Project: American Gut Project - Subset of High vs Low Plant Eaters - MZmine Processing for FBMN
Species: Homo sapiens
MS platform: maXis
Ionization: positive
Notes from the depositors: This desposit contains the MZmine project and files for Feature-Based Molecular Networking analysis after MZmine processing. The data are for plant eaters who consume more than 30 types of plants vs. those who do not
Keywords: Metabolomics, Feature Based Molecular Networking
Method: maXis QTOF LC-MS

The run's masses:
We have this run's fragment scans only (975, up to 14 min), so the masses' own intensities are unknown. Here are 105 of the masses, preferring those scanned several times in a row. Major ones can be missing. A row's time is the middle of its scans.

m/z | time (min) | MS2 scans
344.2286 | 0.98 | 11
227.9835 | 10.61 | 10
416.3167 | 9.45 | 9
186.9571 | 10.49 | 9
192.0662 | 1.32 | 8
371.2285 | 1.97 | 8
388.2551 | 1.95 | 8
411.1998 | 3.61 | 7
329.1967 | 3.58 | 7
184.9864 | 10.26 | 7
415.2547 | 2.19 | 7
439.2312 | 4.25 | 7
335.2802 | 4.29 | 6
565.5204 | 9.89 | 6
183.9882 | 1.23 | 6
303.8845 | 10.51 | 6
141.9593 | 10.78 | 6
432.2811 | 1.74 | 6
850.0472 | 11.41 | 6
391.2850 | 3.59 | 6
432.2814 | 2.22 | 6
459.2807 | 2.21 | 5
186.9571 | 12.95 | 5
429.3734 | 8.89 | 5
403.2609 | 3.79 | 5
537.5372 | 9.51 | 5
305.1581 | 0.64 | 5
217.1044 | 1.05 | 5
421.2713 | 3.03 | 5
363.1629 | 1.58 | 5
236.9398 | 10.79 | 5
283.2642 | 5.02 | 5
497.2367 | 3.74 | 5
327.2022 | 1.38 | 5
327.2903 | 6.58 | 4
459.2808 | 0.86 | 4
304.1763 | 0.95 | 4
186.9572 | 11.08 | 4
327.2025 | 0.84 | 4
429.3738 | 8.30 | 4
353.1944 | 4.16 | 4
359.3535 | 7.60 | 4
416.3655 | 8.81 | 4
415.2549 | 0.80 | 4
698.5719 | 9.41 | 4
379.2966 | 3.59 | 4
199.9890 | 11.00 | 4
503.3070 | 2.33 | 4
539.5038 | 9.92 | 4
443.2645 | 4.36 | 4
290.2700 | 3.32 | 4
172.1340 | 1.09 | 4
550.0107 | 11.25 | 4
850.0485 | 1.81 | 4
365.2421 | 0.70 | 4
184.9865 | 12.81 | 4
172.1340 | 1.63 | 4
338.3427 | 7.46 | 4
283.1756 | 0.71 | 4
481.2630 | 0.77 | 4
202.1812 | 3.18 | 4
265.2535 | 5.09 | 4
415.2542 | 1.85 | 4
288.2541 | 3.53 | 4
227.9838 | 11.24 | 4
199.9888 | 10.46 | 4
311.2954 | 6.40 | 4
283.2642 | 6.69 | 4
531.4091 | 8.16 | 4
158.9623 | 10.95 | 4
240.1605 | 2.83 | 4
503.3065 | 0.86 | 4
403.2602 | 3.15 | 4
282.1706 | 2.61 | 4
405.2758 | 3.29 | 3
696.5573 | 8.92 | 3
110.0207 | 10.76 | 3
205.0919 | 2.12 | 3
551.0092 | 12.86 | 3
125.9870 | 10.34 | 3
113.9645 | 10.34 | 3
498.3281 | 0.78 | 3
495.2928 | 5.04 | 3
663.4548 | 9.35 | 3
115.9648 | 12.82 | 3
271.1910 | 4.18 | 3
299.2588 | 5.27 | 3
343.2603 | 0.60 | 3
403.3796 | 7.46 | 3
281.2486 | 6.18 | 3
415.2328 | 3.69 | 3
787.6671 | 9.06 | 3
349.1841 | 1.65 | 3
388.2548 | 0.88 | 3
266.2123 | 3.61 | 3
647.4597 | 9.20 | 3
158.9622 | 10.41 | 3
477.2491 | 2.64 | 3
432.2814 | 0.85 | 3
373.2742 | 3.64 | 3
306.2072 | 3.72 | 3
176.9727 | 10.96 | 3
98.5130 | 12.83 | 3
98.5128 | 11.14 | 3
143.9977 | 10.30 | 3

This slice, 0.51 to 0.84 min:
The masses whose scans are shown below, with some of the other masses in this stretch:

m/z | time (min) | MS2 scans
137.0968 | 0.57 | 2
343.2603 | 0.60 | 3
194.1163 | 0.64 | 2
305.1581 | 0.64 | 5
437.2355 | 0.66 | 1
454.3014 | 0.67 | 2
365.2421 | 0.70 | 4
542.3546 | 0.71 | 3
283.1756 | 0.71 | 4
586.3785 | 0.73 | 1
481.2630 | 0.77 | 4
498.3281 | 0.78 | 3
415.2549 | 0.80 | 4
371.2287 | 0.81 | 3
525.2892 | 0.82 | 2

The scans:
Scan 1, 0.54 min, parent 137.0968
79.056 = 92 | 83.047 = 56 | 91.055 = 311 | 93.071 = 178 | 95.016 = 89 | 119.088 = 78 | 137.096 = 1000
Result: The ion is C9H13O+. A better scan would help confirm this.
Peaks:
137.096 = precursor
93.071 = C7H9+
91.055 = C7H7+

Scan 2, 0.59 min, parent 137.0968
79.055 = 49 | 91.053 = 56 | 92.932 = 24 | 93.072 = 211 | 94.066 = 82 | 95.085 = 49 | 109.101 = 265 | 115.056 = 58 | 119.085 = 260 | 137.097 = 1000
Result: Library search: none. Formula: undetermined. Mass differences fit H2O to 119.085, CO to 109.101, C2H2O to 95.085. Low-mass fragments fit 119.085 C9H11+, 109.101 C8H13+, 95.085 C7H11+, 91.053 C7H7+, 79.055 C6H7+.

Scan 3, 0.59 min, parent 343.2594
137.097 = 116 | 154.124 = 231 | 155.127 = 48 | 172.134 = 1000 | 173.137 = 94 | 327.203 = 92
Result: Tentative composition C18H35N2O4+. This spectrum alone may not be enough to confirm it.
Peaks:
172.134 = C9H18NO2+

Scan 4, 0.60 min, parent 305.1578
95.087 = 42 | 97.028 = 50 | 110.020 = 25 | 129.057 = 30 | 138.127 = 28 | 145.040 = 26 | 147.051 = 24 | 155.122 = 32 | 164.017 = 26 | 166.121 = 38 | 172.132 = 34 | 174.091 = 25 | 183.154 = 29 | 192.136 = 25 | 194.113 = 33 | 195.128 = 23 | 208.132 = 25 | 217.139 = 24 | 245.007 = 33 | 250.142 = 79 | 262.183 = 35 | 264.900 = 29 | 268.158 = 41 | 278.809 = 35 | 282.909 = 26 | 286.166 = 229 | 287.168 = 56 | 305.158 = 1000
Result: Tentative composition C12H26NaO7+. This ion alone may not settle the call.

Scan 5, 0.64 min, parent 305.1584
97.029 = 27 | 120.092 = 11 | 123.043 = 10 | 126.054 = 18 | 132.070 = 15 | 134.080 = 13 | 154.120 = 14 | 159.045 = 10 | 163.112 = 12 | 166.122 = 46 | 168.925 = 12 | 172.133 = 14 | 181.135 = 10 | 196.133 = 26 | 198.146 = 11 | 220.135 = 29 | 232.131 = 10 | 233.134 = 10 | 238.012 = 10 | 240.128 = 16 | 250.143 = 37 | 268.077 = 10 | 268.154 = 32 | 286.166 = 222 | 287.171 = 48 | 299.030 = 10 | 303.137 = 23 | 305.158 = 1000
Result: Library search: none. Formula: undetermined. Low-mass fragments fit 134.080 C5H12NO3+, 97.029 C5H5O2+.

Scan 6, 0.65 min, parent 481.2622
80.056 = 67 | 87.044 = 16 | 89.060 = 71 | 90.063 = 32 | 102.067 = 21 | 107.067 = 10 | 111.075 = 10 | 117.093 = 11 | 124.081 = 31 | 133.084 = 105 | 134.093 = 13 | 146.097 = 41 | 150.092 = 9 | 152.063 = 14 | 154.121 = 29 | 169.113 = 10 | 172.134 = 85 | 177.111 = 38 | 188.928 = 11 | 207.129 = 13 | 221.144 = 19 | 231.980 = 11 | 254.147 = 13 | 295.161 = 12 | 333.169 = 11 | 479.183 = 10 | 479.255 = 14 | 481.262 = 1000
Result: The ion is C20H42NaO11+. This ion alone may not settle the call.

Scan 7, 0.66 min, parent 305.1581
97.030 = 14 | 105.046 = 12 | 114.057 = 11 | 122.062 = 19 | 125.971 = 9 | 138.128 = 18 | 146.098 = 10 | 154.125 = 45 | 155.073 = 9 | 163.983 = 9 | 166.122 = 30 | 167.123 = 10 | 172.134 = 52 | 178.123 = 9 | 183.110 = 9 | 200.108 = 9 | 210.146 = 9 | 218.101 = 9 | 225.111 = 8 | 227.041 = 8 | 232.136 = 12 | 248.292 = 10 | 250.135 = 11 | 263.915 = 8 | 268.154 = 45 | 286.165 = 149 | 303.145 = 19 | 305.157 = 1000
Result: Tentative composition C12H26NaO7+. This ion alone may not settle the call.

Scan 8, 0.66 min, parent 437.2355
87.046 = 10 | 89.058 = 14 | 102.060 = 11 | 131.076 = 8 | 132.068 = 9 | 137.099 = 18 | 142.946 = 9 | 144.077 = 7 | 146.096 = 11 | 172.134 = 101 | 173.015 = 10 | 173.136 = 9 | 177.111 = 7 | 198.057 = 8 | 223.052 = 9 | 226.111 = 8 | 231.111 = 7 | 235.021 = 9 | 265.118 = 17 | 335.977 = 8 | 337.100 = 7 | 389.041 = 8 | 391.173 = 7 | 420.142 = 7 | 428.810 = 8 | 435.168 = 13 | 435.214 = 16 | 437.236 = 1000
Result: The ion is C18H38NaO10+. This ion alone may not settle the call.

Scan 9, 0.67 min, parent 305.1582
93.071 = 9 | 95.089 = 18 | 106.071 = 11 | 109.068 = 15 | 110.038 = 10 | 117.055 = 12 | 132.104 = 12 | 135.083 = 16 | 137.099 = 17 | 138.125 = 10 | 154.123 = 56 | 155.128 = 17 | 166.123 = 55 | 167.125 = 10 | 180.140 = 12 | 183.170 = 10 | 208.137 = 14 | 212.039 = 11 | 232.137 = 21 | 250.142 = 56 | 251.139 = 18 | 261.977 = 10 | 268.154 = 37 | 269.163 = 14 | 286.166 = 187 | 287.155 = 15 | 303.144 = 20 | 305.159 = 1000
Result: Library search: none. Formula: undetermined. Low-mass fragments fit 154.123 C9H16NO+, 117.055 C5H9O3+, 93.071 C7H9+.

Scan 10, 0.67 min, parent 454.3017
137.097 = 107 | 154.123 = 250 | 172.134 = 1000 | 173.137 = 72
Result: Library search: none. Ranked ion formulas (unconfirmed): C21H44NO9+, score 0.53. Under C21H44NO9+: assigned ions: 172.134 C9H18NO2+, 154.123 C9H16NO+, 137.097 C9H13O+.

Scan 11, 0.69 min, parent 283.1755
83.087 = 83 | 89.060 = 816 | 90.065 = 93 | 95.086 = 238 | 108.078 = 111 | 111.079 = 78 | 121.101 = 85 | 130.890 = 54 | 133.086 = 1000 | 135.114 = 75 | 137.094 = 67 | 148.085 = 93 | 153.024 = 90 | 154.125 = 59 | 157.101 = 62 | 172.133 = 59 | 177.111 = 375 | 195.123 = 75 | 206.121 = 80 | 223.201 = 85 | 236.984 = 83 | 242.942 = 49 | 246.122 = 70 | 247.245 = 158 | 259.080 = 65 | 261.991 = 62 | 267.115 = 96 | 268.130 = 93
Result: [M+H]+ of C12H26O7; best candidate, uncertain: Hexaethylene glycol, OCCOCCOCCOCCOCCOCCO.
Peaks:
195.123 = C8H19O5+
177.111 = C8H17O4+
133.086 = C6H13O3+
121.101 = C9H13+
111.079 = C7H11O+
95.086 = C7H11+
89.060 = C4H9O2+
Structure candidates for C12H26O7 [M+H]+, most likely first:
Hexaethylene glycol, OCCOCCOCCOCCOCCOCCO (0.58)
something else (0.42)

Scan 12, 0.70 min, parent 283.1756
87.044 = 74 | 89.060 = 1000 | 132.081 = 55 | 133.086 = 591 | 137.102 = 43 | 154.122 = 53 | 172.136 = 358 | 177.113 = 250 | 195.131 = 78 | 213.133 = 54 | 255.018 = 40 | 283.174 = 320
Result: [M+H]+ of C12H26O7; best candidate, uncertain: Hexaethylene glycol, OCCOCCOCCOCCOCCOCCO.
Peaks:
283.174 = precursor
133.086 = C6H13O3+
89.060 = C4H9O2+
87.044 = C4H7O2+
Structure candidates for C12H26O7 [M+H]+, most likely first:
Hexaethylene glycol, OCCOCCOCCOCCOCCOCCO (0.58)
something else (0.42)

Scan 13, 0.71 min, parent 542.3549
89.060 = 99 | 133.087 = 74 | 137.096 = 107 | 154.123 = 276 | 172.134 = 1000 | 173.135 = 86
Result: Tentative composition C26H48N5O7+. This spectrum alone may not be enough to confirm it.
Peaks:
172.134 = C9H18NO2+
154.123 = C9H16NO+
137.096 = C9H13O+

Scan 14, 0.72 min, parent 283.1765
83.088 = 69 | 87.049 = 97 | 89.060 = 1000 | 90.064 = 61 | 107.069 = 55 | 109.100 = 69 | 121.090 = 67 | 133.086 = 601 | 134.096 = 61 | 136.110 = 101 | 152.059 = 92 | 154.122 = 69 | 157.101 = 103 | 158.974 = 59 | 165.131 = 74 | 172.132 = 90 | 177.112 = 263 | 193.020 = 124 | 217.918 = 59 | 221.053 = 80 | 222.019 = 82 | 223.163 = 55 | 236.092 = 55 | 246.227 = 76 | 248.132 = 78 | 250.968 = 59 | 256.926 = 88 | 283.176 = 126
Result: [M+H]+ of C12H26O7; best candidate, uncertain: Hexaethylene glycol, OCCOCCOCCOCCOCCOCCO. A better scan would help confirm this.
Peaks:
283.176 = precursor
177.112 = C8H17O4+
133.086 = C6H13O3+
109.100 = C8H13+
107.069 = C4H11O3+
89.060 = C4H9O2+
Structure candidates for C12H26O7 [M+H]+, most likely first:
Hexaethylene glycol, OCCOCCOCCOCCOCCOCCO (0.54)
something else (0.46)

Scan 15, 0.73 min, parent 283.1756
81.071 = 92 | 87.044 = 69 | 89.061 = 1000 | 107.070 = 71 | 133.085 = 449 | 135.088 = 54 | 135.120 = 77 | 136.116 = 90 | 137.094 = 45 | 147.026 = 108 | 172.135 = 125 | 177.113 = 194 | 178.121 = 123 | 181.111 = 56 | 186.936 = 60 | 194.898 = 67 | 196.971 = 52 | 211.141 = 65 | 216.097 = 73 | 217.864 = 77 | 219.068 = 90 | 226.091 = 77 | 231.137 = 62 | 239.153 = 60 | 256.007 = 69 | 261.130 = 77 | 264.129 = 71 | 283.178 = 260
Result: Tentative composition C12H27O7+.

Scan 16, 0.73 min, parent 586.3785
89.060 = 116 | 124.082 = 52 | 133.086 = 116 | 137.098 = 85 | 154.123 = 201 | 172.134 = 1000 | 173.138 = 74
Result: Tentative composition C27H56NO12+. This spectrum alone may not be enough to confirm it.

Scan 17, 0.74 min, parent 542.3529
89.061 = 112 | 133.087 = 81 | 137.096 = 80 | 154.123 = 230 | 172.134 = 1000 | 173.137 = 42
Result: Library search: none. Formula: undetermined. Low-mass fragments fit 154.123 C9H16NO+, 137.096 C9H13O+.

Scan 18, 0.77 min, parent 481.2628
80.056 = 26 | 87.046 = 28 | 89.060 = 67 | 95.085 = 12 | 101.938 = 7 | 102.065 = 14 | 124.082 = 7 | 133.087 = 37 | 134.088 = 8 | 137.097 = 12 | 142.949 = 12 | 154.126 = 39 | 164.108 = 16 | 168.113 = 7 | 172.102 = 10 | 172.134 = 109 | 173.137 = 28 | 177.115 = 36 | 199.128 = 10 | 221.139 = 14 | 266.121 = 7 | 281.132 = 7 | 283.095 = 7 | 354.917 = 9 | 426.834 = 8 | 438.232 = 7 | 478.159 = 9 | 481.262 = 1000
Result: Tentative composition C20H42NaO11+. This ion alone may not settle the call.

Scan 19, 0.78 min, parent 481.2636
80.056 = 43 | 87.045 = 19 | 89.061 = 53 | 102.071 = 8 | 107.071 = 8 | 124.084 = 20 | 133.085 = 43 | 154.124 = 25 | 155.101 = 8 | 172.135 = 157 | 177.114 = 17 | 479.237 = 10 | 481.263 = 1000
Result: The ion is C20H42NaO11+. This ion alone may not settle the call.

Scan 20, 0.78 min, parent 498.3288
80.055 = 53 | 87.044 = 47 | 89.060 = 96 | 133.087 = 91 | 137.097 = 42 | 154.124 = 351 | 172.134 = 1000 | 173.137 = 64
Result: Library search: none. Formula: undetermined. Low-mass fragments fit 172.134 C9H18NO2+, 89.060 C4H9O2+.

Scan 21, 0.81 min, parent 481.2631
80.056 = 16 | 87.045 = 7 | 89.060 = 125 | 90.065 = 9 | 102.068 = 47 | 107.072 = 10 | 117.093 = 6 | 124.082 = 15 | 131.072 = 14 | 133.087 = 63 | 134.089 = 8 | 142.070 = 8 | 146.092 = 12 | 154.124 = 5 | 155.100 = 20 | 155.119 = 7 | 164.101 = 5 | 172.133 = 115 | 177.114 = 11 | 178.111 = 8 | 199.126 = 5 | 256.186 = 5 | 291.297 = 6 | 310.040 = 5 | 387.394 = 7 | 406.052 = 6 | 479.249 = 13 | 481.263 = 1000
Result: The ion is C20H42NaO11+. This ion alone may not settle the call.

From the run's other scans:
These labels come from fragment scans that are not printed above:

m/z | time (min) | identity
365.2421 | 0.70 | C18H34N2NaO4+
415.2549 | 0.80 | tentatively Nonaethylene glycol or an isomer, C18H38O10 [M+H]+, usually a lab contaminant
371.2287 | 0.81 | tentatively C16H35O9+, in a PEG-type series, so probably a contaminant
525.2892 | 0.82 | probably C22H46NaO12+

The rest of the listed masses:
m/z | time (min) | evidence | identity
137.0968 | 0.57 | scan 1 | probably C9H13O+
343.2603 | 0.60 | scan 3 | tentatively C18H35N2O4+
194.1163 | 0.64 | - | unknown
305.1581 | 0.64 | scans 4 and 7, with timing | probably [M+Na]+ of the molecule that gives 283.1756 (tentatively Hexaethylene glycol), usually a lab contaminant
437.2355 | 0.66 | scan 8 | probably C18H38NaO10+
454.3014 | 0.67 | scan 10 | unknown
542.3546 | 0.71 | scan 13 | tentatively C26H48N5O7+
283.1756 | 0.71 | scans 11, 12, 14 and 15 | tentatively Hexaethylene glycol, C12H26O7 [M+H]+, usually a lab contaminant
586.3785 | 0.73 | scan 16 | tentatively C27H56NO12+
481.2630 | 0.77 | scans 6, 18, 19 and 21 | probably C20H42NaO11+
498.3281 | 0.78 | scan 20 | unknown

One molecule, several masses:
- At 0.71 min, 2 masses probably come from one molecule, tentatively Hexaethylene glycol (C12H26O7), usually a lab contaminant: 283.1756 [M+H]+ and 305.1581 [M+Na]+.